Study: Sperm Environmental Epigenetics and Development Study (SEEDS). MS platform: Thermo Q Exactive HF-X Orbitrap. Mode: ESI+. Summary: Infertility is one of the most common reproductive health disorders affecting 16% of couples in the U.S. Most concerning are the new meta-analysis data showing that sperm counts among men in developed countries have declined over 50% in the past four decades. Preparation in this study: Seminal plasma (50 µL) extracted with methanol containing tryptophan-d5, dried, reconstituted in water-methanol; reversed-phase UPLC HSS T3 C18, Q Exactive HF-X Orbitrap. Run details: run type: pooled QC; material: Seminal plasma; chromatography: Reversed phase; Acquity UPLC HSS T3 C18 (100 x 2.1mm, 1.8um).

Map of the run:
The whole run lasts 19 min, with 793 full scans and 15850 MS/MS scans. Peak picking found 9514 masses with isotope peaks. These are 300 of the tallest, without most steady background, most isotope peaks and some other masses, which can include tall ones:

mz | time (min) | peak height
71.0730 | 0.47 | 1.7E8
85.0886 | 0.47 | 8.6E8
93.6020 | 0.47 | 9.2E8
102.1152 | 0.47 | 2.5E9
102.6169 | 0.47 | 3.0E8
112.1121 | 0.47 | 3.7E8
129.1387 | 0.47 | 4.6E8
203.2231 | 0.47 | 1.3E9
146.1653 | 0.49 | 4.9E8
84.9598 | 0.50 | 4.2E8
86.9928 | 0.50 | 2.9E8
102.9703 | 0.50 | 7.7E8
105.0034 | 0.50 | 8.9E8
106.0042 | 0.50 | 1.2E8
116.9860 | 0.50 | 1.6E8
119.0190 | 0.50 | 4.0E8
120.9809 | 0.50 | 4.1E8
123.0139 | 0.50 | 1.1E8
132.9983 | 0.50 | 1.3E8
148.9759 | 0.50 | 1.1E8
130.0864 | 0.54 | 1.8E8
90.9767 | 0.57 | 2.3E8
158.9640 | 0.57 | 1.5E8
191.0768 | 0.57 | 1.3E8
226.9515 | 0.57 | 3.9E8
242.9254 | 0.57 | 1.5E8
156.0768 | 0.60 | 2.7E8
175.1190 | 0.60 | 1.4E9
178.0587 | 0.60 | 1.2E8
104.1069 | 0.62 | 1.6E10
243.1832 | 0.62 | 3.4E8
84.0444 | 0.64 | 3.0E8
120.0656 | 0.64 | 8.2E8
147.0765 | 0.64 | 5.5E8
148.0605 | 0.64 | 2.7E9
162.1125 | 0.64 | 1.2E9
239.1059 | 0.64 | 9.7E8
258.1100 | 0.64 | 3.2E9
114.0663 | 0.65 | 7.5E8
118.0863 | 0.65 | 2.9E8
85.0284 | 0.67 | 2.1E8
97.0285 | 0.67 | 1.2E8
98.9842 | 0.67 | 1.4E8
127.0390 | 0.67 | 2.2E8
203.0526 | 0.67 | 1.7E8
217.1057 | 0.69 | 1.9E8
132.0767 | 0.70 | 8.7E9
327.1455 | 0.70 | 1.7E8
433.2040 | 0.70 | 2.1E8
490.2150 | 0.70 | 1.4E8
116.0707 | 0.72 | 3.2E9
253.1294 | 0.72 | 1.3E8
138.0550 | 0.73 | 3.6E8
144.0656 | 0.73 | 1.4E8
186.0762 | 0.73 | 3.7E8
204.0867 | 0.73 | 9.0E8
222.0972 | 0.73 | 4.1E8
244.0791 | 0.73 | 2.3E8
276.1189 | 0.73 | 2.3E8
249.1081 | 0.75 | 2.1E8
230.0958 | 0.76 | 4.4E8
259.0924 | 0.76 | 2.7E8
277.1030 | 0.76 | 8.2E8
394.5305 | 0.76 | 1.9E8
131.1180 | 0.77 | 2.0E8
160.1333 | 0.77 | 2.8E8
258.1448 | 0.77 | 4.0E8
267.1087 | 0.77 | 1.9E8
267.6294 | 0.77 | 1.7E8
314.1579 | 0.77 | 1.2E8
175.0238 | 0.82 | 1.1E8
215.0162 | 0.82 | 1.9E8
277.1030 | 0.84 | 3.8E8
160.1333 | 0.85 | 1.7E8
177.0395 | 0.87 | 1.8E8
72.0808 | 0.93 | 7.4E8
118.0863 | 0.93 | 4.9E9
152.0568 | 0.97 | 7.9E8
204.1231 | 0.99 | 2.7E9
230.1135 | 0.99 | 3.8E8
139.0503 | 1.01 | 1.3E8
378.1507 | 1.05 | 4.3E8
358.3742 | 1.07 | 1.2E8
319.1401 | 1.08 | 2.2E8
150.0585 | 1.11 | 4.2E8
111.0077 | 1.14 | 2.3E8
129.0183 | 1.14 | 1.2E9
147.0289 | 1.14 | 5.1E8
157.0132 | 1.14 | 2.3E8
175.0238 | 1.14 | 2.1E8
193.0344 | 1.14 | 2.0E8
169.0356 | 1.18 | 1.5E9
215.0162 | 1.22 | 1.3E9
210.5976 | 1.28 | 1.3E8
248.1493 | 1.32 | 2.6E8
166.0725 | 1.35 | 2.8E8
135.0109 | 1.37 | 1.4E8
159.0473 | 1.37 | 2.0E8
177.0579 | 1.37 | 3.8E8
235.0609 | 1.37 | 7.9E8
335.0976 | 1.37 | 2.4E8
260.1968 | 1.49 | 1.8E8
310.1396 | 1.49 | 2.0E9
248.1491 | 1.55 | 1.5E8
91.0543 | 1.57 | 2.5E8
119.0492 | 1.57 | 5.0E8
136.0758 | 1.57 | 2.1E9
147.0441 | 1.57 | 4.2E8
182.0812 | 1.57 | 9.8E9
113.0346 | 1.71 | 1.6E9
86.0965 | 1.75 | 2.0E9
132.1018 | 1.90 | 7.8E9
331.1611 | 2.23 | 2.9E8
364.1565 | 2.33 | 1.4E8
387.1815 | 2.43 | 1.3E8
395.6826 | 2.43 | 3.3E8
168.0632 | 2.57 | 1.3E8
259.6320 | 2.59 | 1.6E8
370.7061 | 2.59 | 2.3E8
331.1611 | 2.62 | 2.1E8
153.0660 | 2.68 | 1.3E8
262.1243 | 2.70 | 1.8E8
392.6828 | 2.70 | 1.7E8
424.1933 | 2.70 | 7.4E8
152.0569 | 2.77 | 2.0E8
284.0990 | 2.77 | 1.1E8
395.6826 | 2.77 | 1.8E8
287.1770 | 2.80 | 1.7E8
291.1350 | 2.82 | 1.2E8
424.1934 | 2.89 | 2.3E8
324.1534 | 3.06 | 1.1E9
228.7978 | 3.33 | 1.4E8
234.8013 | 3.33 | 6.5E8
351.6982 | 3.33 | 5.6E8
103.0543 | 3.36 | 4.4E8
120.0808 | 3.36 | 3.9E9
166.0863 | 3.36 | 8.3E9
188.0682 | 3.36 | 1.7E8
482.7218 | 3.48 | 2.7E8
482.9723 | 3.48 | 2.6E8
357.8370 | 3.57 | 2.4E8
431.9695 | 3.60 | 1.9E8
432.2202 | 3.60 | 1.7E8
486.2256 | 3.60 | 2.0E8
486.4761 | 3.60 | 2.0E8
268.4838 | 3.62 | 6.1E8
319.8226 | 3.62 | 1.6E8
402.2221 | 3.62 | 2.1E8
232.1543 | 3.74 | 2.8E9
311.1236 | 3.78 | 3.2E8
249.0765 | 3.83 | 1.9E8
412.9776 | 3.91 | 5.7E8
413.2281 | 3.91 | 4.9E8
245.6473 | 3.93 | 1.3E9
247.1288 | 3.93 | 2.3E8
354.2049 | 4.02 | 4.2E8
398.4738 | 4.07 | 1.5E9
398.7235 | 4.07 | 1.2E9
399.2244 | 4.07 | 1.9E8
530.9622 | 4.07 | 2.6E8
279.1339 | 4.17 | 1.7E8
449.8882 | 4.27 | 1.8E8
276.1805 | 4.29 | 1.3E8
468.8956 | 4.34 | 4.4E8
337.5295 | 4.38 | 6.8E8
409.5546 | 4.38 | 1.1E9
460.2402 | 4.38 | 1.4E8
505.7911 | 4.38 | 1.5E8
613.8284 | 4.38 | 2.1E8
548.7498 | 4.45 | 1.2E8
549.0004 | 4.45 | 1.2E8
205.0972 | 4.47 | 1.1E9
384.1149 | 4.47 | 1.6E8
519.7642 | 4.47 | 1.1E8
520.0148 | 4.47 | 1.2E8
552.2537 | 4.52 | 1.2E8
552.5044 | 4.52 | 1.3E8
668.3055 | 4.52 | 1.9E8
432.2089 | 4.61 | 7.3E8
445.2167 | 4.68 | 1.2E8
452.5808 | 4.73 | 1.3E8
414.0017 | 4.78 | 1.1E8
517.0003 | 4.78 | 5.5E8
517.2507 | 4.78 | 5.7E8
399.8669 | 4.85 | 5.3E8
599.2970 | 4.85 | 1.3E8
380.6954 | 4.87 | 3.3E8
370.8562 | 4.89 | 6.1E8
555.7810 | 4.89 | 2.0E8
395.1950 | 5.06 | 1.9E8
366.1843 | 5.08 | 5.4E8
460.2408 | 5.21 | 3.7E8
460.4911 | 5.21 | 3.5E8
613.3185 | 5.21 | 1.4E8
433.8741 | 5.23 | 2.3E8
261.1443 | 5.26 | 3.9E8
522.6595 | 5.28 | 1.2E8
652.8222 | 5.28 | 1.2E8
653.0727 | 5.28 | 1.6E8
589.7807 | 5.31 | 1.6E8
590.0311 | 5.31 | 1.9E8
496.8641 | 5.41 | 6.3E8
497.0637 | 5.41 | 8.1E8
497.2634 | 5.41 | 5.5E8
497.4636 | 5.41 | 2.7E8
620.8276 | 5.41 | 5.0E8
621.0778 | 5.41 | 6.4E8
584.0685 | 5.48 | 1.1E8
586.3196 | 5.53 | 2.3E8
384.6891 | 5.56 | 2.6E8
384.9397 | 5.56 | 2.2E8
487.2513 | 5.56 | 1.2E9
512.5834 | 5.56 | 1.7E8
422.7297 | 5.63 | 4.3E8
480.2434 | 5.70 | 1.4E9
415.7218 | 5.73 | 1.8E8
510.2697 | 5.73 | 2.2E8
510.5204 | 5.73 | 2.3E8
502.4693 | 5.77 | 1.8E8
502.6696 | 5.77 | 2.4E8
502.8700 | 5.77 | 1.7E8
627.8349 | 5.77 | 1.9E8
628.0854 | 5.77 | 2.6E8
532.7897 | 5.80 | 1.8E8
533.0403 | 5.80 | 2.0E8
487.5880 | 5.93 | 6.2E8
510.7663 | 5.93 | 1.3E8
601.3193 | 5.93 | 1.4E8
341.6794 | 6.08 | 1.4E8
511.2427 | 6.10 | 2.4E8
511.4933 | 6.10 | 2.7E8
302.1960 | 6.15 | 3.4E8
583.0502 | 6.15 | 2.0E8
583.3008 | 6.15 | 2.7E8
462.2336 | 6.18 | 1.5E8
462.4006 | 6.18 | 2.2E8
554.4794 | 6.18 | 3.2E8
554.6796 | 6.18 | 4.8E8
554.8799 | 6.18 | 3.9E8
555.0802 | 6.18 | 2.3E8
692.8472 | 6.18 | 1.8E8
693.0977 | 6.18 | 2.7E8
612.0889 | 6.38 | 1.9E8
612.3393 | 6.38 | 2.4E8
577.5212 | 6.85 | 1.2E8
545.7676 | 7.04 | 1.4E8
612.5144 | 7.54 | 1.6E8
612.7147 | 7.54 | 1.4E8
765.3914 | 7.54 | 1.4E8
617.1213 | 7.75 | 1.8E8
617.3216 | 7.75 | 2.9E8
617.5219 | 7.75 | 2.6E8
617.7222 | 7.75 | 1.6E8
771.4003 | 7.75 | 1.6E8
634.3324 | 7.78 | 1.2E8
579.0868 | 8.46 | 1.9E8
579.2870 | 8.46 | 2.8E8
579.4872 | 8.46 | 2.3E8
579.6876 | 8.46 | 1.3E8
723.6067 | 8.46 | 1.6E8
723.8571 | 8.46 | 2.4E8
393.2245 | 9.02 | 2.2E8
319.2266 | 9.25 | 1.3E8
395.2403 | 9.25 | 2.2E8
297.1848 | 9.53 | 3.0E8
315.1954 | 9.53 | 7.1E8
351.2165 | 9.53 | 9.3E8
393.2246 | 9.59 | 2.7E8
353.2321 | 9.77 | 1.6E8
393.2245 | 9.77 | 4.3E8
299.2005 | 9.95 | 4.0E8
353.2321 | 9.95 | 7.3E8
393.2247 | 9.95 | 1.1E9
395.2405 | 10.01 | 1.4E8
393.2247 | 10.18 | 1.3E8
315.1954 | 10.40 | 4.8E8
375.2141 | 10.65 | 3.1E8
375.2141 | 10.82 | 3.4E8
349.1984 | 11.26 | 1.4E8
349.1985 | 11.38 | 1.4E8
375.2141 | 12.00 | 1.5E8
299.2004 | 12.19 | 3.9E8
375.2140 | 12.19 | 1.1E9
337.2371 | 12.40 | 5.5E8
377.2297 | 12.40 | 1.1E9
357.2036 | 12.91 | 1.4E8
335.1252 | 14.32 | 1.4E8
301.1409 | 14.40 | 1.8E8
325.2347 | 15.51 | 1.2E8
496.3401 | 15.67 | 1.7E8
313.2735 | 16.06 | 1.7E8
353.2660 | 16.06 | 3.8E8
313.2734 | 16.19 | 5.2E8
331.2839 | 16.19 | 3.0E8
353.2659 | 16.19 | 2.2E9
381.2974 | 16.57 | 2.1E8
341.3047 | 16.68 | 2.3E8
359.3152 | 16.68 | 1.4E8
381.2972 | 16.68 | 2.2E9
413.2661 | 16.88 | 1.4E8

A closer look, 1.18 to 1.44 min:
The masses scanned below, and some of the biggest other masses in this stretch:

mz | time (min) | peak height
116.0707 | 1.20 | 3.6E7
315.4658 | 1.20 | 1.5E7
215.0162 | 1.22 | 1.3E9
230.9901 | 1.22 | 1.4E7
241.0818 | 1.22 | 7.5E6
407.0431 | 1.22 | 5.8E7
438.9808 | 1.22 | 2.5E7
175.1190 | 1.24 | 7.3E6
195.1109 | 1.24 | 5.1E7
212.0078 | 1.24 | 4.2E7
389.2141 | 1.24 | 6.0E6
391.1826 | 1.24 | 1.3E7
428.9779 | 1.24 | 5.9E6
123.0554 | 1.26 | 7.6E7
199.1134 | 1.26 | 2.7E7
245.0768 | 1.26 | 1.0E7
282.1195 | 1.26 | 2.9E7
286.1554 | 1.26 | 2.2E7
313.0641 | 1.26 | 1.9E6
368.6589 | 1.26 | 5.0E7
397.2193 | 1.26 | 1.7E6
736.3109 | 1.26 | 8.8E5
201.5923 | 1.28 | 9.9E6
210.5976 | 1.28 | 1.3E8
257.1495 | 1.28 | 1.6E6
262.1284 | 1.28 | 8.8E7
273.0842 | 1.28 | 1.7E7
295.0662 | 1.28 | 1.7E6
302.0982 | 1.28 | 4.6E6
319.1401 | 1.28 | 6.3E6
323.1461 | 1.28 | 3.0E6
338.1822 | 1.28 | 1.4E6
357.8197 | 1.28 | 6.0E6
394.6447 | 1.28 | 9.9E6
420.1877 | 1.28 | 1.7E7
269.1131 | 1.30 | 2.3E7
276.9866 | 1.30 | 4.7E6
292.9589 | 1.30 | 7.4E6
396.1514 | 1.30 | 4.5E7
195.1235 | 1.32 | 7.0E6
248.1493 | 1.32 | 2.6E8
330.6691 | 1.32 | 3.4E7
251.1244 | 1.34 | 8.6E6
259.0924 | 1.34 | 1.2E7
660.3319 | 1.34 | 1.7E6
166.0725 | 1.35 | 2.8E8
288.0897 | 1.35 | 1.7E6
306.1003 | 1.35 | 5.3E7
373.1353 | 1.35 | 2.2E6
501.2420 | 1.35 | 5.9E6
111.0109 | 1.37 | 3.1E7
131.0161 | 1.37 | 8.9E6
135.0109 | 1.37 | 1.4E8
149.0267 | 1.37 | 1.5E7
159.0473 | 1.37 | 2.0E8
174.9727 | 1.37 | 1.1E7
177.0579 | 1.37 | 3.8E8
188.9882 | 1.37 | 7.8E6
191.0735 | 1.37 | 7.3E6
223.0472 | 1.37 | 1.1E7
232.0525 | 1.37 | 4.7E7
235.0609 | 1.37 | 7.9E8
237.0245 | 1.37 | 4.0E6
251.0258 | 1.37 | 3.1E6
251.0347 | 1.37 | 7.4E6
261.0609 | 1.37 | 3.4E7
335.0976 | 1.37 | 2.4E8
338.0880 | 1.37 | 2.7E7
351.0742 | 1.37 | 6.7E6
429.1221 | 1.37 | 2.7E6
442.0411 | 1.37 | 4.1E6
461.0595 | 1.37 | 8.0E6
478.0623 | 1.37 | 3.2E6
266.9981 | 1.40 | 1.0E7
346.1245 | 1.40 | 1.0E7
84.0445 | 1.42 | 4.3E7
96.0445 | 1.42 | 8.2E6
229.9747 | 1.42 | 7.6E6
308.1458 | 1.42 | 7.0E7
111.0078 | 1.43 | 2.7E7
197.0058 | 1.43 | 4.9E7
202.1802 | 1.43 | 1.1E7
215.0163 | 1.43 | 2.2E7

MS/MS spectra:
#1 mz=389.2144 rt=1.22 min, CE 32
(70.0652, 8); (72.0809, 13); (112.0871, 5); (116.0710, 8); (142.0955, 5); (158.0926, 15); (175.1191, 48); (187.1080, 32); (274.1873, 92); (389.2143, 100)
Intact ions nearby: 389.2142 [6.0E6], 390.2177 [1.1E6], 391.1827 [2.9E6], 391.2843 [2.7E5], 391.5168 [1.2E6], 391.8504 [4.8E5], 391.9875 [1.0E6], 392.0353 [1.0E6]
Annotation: Likely formula C15H28N6O6 ([M+H]+, ion C15H29N6O6+). Estimated probability 1.00.
Peaks:
- 70.0652 C4H8N+
- 72.0809 C4H10N+
- 112.0871 C5H10N3+
- 116.0710 C5H10NO2+
- 158.0926 C6H12N3O2+
- 175.1191 C6H15N4O2+
- 187.1080 C8H15N2O3+
- 274.1873 C11H24N5O3+
- 389.2143 C15H29N6O6+ precursor
Ranked candidates for C15H28N6O6 [M+H]+:
- aspartylvalylarginine, CC(C)C(NC(=O)C(N)CC(=O)O)C(=O)NC(CCCN=C(N)N)C(=O)O, p=0.43
- not listed, p=0.57

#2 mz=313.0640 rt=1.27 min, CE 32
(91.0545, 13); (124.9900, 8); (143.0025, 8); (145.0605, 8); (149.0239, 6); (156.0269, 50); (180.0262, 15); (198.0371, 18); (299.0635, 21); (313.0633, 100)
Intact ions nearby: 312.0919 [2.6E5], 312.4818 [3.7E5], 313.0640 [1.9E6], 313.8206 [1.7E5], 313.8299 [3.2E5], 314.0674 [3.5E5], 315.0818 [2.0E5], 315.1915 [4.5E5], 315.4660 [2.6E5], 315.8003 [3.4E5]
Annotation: Ion formula probably C10H14N2NaO8+. This ion alone may not settle the call. Estimated probability 0.82.
Peaks:
- 91.0545 C7H7+
- 145.0605 C5H9N2O3+
- 149.0239 C8H5O3+
- 156.0269 C4H7NNaO4+
- 180.0262 C6H7NNaO4+
- 198.0371 C6H9NNaO5+
- 313.0633 C10H14N2NaO8+ precursor

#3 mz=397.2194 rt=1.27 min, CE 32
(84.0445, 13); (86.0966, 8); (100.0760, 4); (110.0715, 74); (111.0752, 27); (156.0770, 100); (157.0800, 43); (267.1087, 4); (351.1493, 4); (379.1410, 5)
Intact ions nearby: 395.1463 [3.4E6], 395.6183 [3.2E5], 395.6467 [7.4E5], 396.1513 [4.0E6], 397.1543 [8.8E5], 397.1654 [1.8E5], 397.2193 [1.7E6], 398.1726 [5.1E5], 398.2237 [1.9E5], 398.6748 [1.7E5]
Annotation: [M+H]+ of C17H28N6O5; a weak lead is CCC(C)C(N)C(=O)NC(CCC(N)=O)C(=O)NC(Cc1cnc[nH]1)C(=O)O or something close to it. Estimated probability 0.50. Likely class: Polypeptides.
Peaks:
- 84.0445 C4H6NO+
- 86.0966 C5H12N+
- 100.0760 C5H10NO+
- 110.0715 C5H8N3+
- 156.0770 C6H10N3O2+
- 267.1087 C11H15N4O4+
Ranked candidates for C17H28N6O5 [M+H]+:
- CCC(C)C(N)C(=O)NC(CCC(N)=O)C(=O)NC(Cc1cnc[nH]1)C(=O)O, p=0.13
- not listed, p=0.87

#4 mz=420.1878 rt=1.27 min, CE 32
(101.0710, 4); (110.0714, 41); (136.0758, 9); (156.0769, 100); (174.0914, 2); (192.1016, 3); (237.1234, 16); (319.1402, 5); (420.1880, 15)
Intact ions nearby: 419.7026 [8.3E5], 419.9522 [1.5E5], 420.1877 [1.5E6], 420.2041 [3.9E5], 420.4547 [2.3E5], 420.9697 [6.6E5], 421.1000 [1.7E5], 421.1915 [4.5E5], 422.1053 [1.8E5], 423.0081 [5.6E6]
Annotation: [M+H]+ of C19H25N5O6; a weak lead is CC(O)C(N)C(=O)NC(Cc1ccc(O)cc1)C(=O)NC(Cc1cnc[nH]1)C(=O)O or something close to it. Estimated probability 0.53. The spectrum may be mixed.
Peaks:
- 110.0714 C5H8N3+
- 136.0758 C8H10NO+
- 156.0769 C6H10N3O2+
- 237.1234 C12H17N2O3+
- 319.1402 C15H19N4O4+
- 420.1880 C19H26N5O6+ precursor

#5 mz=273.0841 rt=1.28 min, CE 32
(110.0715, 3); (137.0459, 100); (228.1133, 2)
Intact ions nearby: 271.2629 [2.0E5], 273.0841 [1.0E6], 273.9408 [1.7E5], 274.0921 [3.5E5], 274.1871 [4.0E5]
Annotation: Ion formula probably C10H9N8O2+. Estimated probability 0.84.
Peaks:
- 137.0459 C5H5N4O+

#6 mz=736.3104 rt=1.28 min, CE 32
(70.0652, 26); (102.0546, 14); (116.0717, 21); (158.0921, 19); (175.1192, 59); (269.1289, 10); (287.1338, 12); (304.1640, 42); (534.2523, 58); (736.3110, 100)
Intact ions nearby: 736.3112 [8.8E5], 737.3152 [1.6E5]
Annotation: Fragments with one fitting formula: 158.0921 C6H12N3O2+, 102.0546 C4H8NO2+, 70.0652 C4H8N+. Often a marker: 70.0652 (proline immonium); isomers are possible.

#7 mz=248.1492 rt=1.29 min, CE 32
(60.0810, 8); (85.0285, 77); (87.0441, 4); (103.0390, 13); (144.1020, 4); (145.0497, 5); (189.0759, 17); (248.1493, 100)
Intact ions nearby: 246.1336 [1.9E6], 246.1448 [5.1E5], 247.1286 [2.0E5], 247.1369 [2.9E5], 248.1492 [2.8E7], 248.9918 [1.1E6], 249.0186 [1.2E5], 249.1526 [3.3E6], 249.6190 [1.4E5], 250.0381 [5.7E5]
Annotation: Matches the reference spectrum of CAR 4:0;O: C11H21NO5, ion [M+H]+.
Peaks:
- 60.0810 C3H10N+
- 85.0285 C4H5O2+
- 103.0390 C4H7O3+
- 144.1020 C7H14NO2+
- 189.0759 C8H13O5+
- 248.1493 C11H22NO5+ precursor

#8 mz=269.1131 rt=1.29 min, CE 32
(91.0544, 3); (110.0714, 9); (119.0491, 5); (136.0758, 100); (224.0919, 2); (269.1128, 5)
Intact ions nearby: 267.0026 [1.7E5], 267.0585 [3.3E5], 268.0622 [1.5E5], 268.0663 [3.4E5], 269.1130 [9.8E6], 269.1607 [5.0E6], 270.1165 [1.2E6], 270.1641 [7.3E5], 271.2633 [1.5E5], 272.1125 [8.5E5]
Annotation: [M+H]+ of C12H16N2O5; a weak lead is Tyrosyl-Serine, NC(Cc1ccc(O)cc1)C(=O)NC(CO)C(=O)O or something close to it. Estimated probability 0.56. Likely class: Carboxylic acids and derivatives.
Peaks:
- 119.0491 C8H7O+
- 136.0758 C8H10NO+
- 269.1128 C12H17N2O5+ precursor

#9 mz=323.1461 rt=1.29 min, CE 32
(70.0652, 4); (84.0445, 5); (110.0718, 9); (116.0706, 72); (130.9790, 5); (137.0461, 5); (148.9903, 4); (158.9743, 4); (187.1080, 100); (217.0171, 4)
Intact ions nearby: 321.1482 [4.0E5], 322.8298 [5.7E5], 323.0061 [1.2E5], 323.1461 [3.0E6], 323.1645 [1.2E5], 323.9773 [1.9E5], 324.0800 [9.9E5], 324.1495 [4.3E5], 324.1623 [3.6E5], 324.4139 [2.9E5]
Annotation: Ion formula probably C13H19N6O4+. This ion alone may not settle the call. Estimated probability 0.83.
Peaks:
- 70.0652 C4H8N+
- 84.0445 C4H6NO+
- 110.0718 C5H8N3+
- 116.0706 C5H10NO2+
- 137.0461 C5H5N4O+
- 187.1080 C8H15N2O3+

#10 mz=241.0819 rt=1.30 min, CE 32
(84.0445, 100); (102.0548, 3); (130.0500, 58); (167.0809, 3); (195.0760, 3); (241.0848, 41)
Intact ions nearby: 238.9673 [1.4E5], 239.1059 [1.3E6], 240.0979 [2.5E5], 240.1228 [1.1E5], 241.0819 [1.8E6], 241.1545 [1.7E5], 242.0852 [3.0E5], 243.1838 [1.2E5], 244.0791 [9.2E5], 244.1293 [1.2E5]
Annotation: Ion formula C10H13N2O5+; adduct and structure open. Estimated probability 0.99. Likely class: Carboxylic acids and derivatives.
Peaks:
- 84.0445 C4H6NO+
- 130.0500 C5H8NO3+
- 241.0848 C10H13N2O5+ precursor

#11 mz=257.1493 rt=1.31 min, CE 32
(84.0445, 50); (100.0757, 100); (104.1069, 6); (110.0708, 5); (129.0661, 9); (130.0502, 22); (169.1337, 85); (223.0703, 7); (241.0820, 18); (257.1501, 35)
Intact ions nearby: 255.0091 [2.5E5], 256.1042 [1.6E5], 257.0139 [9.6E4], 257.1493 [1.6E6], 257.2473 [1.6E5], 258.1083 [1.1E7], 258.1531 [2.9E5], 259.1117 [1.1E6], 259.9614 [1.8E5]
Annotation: Ion formula probably C12H21N2O4+. The call may need more than this one scan. Estimated probability 0.67.
Peaks:
- 84.0445 C4H6NO+
- 100.0757 C5H10NO+
- 104.1069 C5H14NO+
- 129.0661 C5H9N2O2+
- 130.0502 C5H8NO3+
- 169.1337 C9H17N2O+
- 257.1501 C12H21N2O4+ precursor

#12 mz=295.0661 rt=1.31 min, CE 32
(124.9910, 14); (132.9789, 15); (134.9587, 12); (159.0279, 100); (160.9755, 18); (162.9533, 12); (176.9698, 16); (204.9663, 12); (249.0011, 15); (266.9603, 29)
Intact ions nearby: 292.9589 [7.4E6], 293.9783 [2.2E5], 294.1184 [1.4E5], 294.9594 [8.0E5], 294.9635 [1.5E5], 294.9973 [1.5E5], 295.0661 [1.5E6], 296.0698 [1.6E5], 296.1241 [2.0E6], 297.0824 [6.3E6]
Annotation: Ion formula probably C10H8N8NaO2+. This scan alone may not settle the call. Some main peaks are unassigned, so the spectrum may be mixed.

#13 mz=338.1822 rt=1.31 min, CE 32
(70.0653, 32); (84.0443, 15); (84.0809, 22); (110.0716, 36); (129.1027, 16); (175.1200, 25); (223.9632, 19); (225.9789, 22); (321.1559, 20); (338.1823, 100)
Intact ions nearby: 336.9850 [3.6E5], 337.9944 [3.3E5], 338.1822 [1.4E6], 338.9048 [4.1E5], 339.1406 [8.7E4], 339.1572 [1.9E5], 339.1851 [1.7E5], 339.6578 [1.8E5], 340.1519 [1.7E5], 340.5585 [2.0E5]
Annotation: [M+H]+ of C15H23N5O4; a weak lead is Arginyltyrosine, N=C(N)NCCCC(N)C(=O)NC(Cc1ccc(O)cc1)C(=O)O or something close to it. Estimated probability 0.51. Likely class: Carboxylic acids and derivatives.
Peaks:
- 70.0653 C4H8N+
- 84.0443 C4H6NO+
- 84.0809 C5H10N+
- 110.0716 C5H8N3+
- 129.1027 C6H13N2O+
- 321.1559 C15H21N4O4+
- 338.1823 C15H24N5O4+ precursor
Ranked candidates for C15H23N5O4 [M+H]+:
- Arginyltyrosine, N=C(N)NCCCC(N)C(=O)NC(Cc1ccc(O)cc1)C(=O)O, p=0.32
- Kyotorphin, N=C(N)NCCCC(NC(=O)C(N)Cc1ccc(O)cc1)C(=O)O, p=0.11
- not listed, p=0.57

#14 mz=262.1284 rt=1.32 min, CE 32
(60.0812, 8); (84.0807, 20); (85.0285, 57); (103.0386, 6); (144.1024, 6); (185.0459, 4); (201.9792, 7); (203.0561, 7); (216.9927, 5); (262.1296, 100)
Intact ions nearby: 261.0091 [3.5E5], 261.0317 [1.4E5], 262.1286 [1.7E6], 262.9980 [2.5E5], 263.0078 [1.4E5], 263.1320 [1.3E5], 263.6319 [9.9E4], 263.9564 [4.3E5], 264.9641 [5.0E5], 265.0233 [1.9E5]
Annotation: Fragments are those of a acylcarnitine. Mass fits CAR 4:1;O2, C11H19NO6, as [M+H]+. Only the carbons, unsaturation and extra oxygens of the chain are known.
Peaks:
- 60.0812 C3H10N+
- 84.0807 C5H10N+
- 85.0285 C4H5O2+
- 103.0386 C4H7O3+
- 144.1024 C7H14NO2+
- 203.0561 C8H11O6+
- 262.1296 C11H20NO6+ precursor

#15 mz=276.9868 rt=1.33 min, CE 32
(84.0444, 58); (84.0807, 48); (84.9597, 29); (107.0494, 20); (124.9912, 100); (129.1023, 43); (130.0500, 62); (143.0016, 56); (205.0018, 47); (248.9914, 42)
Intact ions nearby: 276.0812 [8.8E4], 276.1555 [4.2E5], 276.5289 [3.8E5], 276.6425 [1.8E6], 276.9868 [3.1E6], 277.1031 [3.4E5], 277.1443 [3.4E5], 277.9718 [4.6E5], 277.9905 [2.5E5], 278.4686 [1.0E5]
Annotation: Reads as calcium adduct ion (CaC7H9O9+). This scan alone may not settle the call. Estimated probability 0.79.

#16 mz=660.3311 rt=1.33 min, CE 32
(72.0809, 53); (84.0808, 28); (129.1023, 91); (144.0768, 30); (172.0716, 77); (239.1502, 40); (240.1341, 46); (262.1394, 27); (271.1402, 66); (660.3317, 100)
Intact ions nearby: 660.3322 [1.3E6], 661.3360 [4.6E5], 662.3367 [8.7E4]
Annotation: Fragments with one fitting formula: 172.0716 C6H10N3O3+, 144.0768 C5H10N3O2+, 129.1023 C6H13N2O+, 84.0808 C5H10N+, 72.0809 C4H10N+. Often a marker: 84.0808 (lysine or pipecolate immonium); isomers are possible. Candidate ion formulas, none certain: C28H51N3NaO13+, score 0.13.

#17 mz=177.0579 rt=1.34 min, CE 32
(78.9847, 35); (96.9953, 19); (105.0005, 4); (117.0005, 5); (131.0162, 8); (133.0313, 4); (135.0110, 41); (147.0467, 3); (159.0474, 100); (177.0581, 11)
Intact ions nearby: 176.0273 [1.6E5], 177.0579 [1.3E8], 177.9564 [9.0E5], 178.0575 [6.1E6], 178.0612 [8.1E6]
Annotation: Ion formula probably C7H13O3S+. Estimated probability 0.83.
Peaks:
- 78.9847 CH3O2S+
- 96.9953 CH5O3S+
- 117.0005 C4H5O2S+
- 131.0162 C5H7O2S+
- 133.0313 C5H9O2S+
- 135.0110 C4H7O3S+
- 159.0474 C7H11O2S+
- 177.0581 C7H13O3S+ precursor

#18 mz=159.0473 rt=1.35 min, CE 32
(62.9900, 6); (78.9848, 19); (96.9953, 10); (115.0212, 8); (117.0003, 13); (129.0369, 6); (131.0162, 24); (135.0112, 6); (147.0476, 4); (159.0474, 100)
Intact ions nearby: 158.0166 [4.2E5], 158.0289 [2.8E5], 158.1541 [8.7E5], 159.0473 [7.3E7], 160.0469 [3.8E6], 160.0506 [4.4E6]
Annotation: Elutes with scan 17, whose fragments include this mass, so it may be a piece broken off in the ion source. Going by this scan only: Ion formula probably C7H11O2S+. This ion alone may not settle the call. Estimated probability 0.82.
Peaks:
- 62.9900 CH3OS+
- 78.9848 CH3O2S+
- 115.0212 C5H7OS+
- 117.0003 C4H5O2S+
- 129.0369 C6H9OS+
- 131.0162 C5H7O2S+
- 159.0474 C7H11O2S+ precursor

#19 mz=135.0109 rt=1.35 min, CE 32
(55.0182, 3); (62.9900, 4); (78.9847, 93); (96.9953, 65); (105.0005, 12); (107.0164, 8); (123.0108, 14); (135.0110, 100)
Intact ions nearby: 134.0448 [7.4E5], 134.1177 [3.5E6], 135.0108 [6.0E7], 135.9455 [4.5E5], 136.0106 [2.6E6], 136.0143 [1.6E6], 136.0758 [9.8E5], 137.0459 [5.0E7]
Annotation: Appears at about the same time as scan 17, whose fragments include this mass, so it may be a piece broken off in the ion source. Going by this scan only: Ion formula probably C4H7O3S+. Estimated probability 0.57.
Peaks:
- 78.9847 CH3O2S+
- 96.9953 CH5O3S+
- 105.0005 C3H5O2S+
- 107.0164 C3H7O2S+
- 135.0110 C4H7O3S+ precursor

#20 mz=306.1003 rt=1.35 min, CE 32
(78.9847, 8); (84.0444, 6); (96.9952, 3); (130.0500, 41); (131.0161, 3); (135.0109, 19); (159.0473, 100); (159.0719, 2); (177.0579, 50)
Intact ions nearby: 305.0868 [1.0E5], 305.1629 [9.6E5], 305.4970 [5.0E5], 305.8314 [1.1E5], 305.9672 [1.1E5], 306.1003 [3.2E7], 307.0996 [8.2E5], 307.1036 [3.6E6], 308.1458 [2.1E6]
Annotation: Mass differences fit C5H7NO3 to 177.0579. Candidate ion formulas, none certain: C12H20NO6S+, score 0.89. Top candidate: [M+H]+ of C12H19NO6S. Assuming C12H20NO6S+: fragment formulas: 177.0579 C7H13O3S+, 159.0473 C7H11O2S+, 135.0109 C4H7O3S+, 130.0500 C5H8NO3+, 84.0444 C4H6NO+, 78.9847 CH3O2S+.

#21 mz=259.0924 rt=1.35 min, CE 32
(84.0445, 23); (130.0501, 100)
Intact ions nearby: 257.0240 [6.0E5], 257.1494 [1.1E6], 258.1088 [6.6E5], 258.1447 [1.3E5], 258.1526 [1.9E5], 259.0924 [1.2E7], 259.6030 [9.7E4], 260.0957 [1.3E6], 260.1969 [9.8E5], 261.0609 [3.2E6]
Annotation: Ion formula C10H15N2O6+; adduct and structure open. Estimated probability 1.00.
Peaks:
- 84.0445 C4H6NO+
- 130.0501 C5H8NO3+

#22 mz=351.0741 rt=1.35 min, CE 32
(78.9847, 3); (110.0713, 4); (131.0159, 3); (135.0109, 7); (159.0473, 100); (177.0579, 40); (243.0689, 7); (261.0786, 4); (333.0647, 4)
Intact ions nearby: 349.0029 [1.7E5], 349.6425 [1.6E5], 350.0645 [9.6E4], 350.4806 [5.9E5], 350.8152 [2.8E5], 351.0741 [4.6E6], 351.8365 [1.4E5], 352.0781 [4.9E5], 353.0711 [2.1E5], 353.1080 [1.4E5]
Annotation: Candidate ion formulas, none certain: C13H19O9S+, score 0.47.

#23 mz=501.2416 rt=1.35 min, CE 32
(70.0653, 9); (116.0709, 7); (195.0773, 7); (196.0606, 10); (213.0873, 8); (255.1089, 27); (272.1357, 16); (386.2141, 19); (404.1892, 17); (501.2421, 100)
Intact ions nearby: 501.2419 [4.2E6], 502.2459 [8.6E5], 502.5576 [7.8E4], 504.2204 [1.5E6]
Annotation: Likely formula C19H32N8O8 ([M+H]+, ion C19H33N8O8+). Estimated probability 1.00. Likely class: Polypeptides.
Peaks:
- 70.0653 C4H8N+
- 116.0709 C5H10NO2+
- 195.0773 C9H11N2O3+
- 196.0606 C9H10NO4+
- 213.0873 C9H13N2O4+
- 255.1089 C10H15N4O4+
- 272.1357 C10H18N5O4+
- 386.2141 C15H28N7O5+
- 404.1892 C14H26N7O7+
- 501.2421 C19H33N8O8+ precursor
Ranked candidates for C19H32N8O8 [M+H]+:
- N=C(N)NCCCC(NC(=O)C(N)CC(=O)O)C(=O)NC(CC(N)=O)C(=O)N1CCCC1C(=O)O (in silico), p=0.21
- not listed, p=0.79

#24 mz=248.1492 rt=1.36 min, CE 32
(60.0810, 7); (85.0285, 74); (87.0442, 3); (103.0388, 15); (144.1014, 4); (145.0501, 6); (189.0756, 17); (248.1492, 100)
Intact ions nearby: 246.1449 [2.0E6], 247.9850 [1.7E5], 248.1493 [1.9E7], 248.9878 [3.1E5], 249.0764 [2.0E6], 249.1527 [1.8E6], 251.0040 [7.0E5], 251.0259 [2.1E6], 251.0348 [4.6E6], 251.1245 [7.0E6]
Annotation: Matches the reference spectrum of CAR 4:0;O: C11H21NO5, ion [M+H]+. The places of the oxygens and of any double bond are not determined.
Peaks:
- 60.0810 C3H10N+
- 85.0285 C4H5O2+
- 103.0388 C4H7O3+
- 144.1014 C7H14NO2+
- 189.0756 C8H13O5+
- 248.1492 C11H22NO5+ precursor

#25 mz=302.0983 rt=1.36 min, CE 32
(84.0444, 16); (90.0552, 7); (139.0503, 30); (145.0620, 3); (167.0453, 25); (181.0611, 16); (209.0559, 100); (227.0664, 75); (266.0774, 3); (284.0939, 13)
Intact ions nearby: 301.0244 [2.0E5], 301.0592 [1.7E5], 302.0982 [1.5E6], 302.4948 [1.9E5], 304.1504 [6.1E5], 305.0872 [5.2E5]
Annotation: Ion formula C11H16N3O7+; adduct and structure open. Estimated probability 0.99.
Peaks:
- 84.0444 C4H6NO+
- 90.0552 C3H8NO2+
- 139.0503 C6H7N2O2+
- 167.0453 C7H7N2O3+
- 181.0611 C8H9N2O3+
- 209.0559 C9H9N2O4+
- 227.0664 C9H11N2O5+

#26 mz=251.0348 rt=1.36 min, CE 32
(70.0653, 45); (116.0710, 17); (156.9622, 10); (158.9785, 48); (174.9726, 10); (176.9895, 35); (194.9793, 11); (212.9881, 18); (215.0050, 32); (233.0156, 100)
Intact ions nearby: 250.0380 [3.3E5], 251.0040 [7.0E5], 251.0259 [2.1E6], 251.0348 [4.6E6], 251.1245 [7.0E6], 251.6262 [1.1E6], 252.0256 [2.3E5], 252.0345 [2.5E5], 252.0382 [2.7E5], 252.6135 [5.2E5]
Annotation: Fragments with one fitting formula: 116.0710 C5H10NO2+, 70.0653 C4H8N+. Often a marker: 70.0653 (proline immonium); isomers are possible. The spectrum may be mixed.

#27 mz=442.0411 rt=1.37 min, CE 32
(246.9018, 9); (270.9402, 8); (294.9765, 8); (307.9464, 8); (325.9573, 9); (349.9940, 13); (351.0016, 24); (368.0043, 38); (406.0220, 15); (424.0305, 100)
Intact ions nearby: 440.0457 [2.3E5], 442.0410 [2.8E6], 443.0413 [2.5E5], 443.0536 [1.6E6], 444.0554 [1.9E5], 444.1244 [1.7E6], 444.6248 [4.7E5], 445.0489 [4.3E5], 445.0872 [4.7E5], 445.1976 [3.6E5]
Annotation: Reads as iron adduct ion (FeC10H25NO12Cl+). Estimated probability 0.73.

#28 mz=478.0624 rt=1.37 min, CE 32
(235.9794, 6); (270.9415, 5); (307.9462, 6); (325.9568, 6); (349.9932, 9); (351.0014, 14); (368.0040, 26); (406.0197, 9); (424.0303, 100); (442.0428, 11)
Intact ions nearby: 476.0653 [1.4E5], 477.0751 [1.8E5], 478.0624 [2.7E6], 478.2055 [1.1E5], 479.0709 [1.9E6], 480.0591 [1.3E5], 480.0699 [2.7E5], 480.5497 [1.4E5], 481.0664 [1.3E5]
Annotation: Ion C12H22N3O13P2+; neutral C12H21N3O13P2, RDBE 5; structure open.
Peaks:
- 270.9415 C5H5O9P2+
- 349.9932 C9H10N3O8P2+
- 351.0014 C9H11N3O8P2+•
- 368.0040 C9H12N3O9P2+
- 406.0197 C12H14N3O9P2+
- 424.0303 C12H16N3O10P2+
- 442.0428 C12H18N3O11P2+

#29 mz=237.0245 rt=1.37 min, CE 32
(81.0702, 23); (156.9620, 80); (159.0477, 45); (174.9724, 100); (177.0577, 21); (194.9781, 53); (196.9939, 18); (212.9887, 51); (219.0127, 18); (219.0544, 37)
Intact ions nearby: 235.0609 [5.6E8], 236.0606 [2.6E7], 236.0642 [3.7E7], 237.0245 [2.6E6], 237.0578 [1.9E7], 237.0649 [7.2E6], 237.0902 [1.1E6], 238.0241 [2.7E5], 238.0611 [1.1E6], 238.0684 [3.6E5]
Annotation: Reads as iron adduct ion (FeC7H17O3S+). Estimated probability 0.84. The spectrum may be mixed.

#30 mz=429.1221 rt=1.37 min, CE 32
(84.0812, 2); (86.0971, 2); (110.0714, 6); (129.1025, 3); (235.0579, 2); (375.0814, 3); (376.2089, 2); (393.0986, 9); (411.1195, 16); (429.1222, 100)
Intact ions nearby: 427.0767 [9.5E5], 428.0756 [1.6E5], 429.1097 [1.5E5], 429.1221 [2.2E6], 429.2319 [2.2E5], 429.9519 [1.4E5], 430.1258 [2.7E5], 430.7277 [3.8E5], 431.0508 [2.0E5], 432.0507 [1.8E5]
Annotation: Fragments with one fitting formula: 129.1025 C6H13N2O+, 110.0714 C5H8N3+, 84.0812 C5H10N+. Often a marker: 110.0714 (histidine immonium); isomers are possible.

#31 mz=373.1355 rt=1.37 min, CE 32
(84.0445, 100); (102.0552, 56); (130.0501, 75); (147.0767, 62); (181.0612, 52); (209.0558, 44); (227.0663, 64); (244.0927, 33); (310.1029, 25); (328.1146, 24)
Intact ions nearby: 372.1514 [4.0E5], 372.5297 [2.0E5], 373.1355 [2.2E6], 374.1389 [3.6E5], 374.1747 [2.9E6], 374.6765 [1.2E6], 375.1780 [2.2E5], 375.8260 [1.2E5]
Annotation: Likely formula C14H20N4O8 ([M+H]+, ion C14H21N4O8+). Estimated probability 0.86.
Peaks:
- 84.0445 C4H6NO+
- 102.0552 C4H8NO2+
- 130.0501 C5H8NO3+
- 147.0767 C5H11N2O3+
- 181.0612 C8H9N2O3+
- 209.0558 C9H9N2O4+
- 227.0663 C9H11N2O5+
- 244.0927 C9H14N3O5+
- 310.1029 C13H16N3O6+
- 328.1146 C13H18N3O7+
Ranked candidates:
- NC(=O)CCC(NC(=O)C(CC(=O)O)NC(=O)C1CCC(=O)N1)C(=O)O as [M+H]+ (in silico), p=0.08
- Glu-Asp-Gln, NC(=O)CCC(NC(=O)C(CC(=O)O)NC(=O)C(N)CCC(=O)O)C(=O)O as [M+H-H2O]+, p=0.06
- not listed, p=0.86

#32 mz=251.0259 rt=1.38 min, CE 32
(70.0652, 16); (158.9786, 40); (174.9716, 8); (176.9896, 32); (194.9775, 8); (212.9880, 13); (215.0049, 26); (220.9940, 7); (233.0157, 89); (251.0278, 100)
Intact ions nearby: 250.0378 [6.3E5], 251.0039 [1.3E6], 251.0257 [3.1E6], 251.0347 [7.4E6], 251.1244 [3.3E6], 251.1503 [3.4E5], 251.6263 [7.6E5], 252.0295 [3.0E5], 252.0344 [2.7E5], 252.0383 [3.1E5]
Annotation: Mass differences fit H2O to 233.0157. The spectrum may be mixed.

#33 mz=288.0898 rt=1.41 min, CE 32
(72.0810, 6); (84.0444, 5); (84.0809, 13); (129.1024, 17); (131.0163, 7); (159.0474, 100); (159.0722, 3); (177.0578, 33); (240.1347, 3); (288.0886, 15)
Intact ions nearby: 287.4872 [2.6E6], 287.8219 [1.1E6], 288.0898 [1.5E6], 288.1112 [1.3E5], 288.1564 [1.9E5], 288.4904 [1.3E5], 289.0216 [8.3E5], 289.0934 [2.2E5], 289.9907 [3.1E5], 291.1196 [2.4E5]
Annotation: Mass differences fit C5H7NO3 to 159.0474. Fragments with one fitting formula: 84.0809 C5H10N+, 72.0810 C4H10N+. Candidate ion formulas, none certain: C12H18NO5S+, score 0.30. The spectrum may be mixed.

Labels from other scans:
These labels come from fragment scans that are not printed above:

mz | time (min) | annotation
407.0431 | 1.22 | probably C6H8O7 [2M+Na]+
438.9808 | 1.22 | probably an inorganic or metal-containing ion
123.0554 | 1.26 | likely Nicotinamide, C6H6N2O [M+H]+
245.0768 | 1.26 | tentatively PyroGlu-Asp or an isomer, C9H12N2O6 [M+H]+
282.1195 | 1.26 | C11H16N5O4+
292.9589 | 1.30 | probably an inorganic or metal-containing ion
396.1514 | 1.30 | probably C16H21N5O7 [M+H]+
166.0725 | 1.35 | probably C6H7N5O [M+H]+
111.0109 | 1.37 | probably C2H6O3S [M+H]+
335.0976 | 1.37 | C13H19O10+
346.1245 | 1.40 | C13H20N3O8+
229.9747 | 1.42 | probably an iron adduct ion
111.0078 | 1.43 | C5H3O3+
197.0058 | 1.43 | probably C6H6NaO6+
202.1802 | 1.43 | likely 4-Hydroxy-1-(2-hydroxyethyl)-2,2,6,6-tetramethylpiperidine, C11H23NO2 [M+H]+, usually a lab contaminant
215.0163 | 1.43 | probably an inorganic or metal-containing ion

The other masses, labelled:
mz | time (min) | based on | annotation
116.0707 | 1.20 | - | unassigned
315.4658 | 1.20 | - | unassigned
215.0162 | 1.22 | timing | probably [M+Na]+ of the molecule that gives 407.0431 (C6H8O7)
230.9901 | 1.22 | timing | probably [M+K]+ of the molecule that gives 407.0431 (C6H8O7)
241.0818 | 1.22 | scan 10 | C10H13N2O5+
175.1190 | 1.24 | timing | probably an in-source fragment of the molecule that gives 389.2141 (C15H28N6O6)
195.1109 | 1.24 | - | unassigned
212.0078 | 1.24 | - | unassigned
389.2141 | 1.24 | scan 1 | probably C15H28N6O6 [M+H]+
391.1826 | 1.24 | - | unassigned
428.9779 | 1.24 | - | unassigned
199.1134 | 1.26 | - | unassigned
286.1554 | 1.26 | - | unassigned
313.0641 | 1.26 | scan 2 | tentatively C10H14N2NaO8+
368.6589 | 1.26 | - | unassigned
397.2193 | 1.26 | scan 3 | tentatively CCC(C)C(N)C(=O)NC(CCC(N)=O)C(=O)NC(Cc1cnc[nH]1)C(=O)O or an isomer, C17H28N6O5 [M+H]+
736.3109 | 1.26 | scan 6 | unassigned
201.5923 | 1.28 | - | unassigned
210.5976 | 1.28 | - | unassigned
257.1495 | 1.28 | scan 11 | tentatively C12H21N2O4+
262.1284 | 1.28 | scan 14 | CAR 4:1;O2, C11H19NO6 [M+H]+
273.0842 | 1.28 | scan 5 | tentatively C10H9N8O2+
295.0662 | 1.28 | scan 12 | tentatively C10H8N8NaO2+ (the spectrum may be mixed)
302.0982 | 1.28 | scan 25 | C11H16N3O7+
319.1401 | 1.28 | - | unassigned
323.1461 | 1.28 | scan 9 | tentatively C13H19N6O4+
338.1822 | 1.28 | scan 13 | tentatively Arginyltyrosine or an isomer, C15H23N5O4 [M+H]+
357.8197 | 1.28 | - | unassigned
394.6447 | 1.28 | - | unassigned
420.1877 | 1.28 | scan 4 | tentatively CC(O)C(N)C(=O)NC(Cc1ccc(O)cc1)C(=O)NC(Cc1cnc[nH]1)C(=O)O or an isomer, C19H25N5O6 [M+H]+ (the spectrum may be mixed)
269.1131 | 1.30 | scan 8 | tentatively Tyrosyl-Serine or an isomer, C12H16N2O5 [M+H]+
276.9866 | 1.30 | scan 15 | probably a calcium adduct ion
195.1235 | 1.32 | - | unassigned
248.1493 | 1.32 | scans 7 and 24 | putatively CAR 4:0;O, C11H21NO5 [M+H]+
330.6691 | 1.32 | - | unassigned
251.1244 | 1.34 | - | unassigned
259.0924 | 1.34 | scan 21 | C10H15N2O6+
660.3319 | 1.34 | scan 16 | unassigned
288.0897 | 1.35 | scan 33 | unassigned
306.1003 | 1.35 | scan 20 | unassigned
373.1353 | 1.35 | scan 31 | probably C14H20N4O8 [M+H]+
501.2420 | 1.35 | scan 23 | probably C19H32N8O8 [M+H]+
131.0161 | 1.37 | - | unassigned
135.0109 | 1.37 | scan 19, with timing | C4H7O3S+, probably an in-source fragment of the molecule that gives 177.0579 (tentatively C7H13O3S+)
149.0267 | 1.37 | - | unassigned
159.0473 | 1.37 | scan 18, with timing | C7H11O2S+, probably an in-source fragment of the molecule that gives 177.0579 (tentatively C7H13O3S+)
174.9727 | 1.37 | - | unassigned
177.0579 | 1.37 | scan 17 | tentatively C7H13O3S+
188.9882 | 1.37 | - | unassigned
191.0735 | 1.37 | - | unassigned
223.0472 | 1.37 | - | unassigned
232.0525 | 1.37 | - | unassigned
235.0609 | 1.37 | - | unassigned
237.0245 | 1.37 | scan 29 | probably an iron adduct ion
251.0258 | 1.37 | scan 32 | unassigned
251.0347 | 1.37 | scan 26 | unassigned
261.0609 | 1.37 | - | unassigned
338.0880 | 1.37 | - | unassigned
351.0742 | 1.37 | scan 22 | unassigned
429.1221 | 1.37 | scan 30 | unassigned
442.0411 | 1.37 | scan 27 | probably an iron adduct ion
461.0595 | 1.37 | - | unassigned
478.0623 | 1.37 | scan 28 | C12H22N3O13P2+
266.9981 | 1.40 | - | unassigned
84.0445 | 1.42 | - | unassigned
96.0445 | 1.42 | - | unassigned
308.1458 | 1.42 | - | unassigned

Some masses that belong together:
- At 1.22 min, 3 masses probably come from one molecule, C6H8O7: 407.0431 [2M+Na]+, 215.0162 [M+Na]+ and 230.9901 [M+K]+.
- At 1.24 min, 2 masses probably come from one molecule, C15H28N6O6: 389.2141 [M+H]+ and 175.1190 fragment.